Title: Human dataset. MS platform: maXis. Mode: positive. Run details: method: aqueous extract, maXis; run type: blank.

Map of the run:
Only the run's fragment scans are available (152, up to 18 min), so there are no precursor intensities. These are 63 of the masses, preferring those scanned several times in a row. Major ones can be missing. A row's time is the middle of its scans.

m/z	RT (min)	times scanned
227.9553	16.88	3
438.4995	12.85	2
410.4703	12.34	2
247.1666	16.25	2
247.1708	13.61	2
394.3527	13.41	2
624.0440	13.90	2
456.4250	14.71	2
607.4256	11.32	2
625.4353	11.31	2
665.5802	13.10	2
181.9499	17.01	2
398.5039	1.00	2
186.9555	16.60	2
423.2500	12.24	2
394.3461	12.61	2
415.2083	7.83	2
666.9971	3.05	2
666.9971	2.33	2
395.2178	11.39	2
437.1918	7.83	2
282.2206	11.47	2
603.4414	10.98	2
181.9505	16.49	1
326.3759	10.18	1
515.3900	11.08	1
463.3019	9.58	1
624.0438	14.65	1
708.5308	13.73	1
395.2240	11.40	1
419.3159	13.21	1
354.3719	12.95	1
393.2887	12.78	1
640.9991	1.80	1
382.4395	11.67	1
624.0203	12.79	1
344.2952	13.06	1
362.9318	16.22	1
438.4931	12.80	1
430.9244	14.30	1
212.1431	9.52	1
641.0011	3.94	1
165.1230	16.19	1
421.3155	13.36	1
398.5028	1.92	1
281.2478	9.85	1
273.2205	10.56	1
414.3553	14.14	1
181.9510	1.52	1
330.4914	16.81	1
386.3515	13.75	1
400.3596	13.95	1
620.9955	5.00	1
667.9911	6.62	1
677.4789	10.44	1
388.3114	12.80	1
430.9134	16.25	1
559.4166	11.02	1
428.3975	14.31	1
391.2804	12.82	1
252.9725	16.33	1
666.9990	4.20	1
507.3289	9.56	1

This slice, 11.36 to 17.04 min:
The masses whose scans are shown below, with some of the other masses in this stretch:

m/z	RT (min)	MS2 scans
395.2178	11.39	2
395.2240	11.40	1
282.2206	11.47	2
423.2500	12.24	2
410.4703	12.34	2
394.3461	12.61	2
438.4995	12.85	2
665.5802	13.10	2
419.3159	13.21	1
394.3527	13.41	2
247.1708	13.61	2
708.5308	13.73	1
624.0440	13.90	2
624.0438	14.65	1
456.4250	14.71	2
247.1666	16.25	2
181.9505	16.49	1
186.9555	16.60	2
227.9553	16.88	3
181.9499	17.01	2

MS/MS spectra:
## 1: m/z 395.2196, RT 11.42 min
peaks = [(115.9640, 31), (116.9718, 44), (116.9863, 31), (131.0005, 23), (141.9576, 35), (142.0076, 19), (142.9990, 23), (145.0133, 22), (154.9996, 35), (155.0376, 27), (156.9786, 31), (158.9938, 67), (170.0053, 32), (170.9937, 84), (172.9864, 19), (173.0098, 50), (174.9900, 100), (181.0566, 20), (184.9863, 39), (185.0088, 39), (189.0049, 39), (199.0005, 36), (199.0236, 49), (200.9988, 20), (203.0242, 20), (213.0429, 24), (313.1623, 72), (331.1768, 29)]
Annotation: Likely metal adduct ion. A better scan would help confirm this.

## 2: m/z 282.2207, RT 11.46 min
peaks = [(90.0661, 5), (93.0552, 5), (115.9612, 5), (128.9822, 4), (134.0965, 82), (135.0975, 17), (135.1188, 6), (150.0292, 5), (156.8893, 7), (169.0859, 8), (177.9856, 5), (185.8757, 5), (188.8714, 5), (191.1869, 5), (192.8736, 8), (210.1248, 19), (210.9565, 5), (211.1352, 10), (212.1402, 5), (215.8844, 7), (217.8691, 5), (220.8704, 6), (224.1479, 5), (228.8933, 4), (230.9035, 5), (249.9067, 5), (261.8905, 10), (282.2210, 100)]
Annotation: Likely formula C20H27N ([M+H]+, ion C20H28N+).
Peak formulas, by exact mass: 134.0965: C9H12N+; 282.2210: precursor
Chance of each structure for C20H27N [M+H]+: DBDPA, CC(C)(C)c1ccc(Nc2ccc(C(C)(C)C)cc2)cc1 0.31; N-phenyl-4-(2,4,4-trimethylpentan-2-yl)aniline, CC(C)(C)CC(C)(C)c1ccc(Nc2ccccc2)cc1 0.29; not listed 0.40

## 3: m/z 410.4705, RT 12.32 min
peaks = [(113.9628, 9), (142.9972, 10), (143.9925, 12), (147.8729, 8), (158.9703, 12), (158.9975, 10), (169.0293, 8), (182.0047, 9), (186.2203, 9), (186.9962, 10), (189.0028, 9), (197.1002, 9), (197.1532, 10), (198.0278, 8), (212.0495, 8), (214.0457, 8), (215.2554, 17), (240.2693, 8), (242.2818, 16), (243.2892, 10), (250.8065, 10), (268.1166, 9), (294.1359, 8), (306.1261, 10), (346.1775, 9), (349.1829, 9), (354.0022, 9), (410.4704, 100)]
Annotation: Tentative composition C28H60N+.

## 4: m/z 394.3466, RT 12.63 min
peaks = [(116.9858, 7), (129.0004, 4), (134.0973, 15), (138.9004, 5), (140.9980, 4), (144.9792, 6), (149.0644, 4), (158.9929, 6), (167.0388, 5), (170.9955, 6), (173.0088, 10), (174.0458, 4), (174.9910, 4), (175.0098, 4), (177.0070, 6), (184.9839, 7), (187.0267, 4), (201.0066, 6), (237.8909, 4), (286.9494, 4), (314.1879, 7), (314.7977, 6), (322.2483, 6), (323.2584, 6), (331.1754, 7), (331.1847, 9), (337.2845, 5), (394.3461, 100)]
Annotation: Tentative composition C28H44N+. A better scan would help confirm this.

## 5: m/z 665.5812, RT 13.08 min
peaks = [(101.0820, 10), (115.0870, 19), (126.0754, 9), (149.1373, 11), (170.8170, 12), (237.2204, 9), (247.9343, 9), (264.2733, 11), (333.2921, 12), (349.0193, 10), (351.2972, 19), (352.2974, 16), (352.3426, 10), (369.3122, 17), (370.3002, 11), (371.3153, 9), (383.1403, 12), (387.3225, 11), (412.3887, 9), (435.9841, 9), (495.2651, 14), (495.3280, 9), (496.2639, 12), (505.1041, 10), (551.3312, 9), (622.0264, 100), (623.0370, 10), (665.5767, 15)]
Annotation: Tentative composition C40H77N2O5+. This spectrum alone may not be enough to confirm it. Much of the strong signal is not assigned to this ion.

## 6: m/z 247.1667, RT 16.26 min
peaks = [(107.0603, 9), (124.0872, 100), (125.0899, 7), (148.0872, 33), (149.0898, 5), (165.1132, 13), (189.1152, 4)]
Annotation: Tentative composition C12H19N6+.
Peak formulas, by exact mass: 107.0603: C6H7N2+; 124.0872: C6H10N3+; 148.0872: C8H10N3+; 165.1132: C8H13N4+

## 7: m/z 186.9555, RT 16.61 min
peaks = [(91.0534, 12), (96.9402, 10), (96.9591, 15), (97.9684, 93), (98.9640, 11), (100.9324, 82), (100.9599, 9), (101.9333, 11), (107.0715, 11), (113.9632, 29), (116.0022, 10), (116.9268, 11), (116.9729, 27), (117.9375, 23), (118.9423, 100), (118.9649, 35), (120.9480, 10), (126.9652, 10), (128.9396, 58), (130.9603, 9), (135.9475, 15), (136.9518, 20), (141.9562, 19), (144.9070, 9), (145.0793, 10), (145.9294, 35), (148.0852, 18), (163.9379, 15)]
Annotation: Likely inorganic or metal-containing ion.

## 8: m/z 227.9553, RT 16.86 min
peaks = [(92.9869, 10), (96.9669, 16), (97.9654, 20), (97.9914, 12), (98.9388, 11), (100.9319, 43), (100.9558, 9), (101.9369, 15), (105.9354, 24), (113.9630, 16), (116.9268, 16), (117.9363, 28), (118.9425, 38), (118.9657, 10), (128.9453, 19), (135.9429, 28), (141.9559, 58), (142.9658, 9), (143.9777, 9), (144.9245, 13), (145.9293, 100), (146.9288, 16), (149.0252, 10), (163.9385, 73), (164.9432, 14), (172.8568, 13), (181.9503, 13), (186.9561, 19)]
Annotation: Precursor loses CH2O2 to 181.9503, CH2O2 + H2O to 163.9385, C3H2O3 to 141.9559.

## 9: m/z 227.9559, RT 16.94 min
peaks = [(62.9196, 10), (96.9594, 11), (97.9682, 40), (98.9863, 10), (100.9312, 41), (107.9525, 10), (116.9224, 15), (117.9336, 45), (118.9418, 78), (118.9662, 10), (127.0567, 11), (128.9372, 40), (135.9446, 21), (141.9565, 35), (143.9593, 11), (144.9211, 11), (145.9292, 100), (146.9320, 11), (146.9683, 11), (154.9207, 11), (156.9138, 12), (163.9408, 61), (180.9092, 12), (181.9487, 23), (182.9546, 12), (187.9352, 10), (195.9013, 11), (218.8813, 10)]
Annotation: Precursor loses CH2O2 + H2O to 163.9408, C3H2O3 to 141.9565.

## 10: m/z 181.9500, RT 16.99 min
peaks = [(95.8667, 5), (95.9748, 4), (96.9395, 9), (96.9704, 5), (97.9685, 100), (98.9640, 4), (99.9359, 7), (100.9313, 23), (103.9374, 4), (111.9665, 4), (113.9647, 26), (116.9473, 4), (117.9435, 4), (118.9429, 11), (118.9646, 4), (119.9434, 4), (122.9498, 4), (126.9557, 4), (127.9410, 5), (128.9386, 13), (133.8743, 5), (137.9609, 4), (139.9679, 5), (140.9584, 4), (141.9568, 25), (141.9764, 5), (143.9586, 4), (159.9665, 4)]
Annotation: Likely inorganic or metal-containing ion.

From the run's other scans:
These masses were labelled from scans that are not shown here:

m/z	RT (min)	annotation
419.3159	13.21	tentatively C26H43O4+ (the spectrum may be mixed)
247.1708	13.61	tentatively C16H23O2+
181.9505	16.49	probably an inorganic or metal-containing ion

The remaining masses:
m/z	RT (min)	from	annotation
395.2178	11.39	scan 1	probably a metal adduct ion
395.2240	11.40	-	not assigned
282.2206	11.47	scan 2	probably C20H27N [M+H]+
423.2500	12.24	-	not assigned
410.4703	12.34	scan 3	tentatively C28H60N+
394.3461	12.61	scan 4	tentatively C28H44N+
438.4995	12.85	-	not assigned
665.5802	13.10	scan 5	tentatively C40H77N2O5+ (the spectrum may be mixed)
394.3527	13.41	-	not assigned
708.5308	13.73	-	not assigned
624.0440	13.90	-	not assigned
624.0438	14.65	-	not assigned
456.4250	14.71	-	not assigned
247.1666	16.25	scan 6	tentatively C12H19N6+
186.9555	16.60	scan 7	probably an inorganic or metal-containing ion
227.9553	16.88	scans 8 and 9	not assigned
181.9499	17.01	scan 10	probably an inorganic or metal-containing ion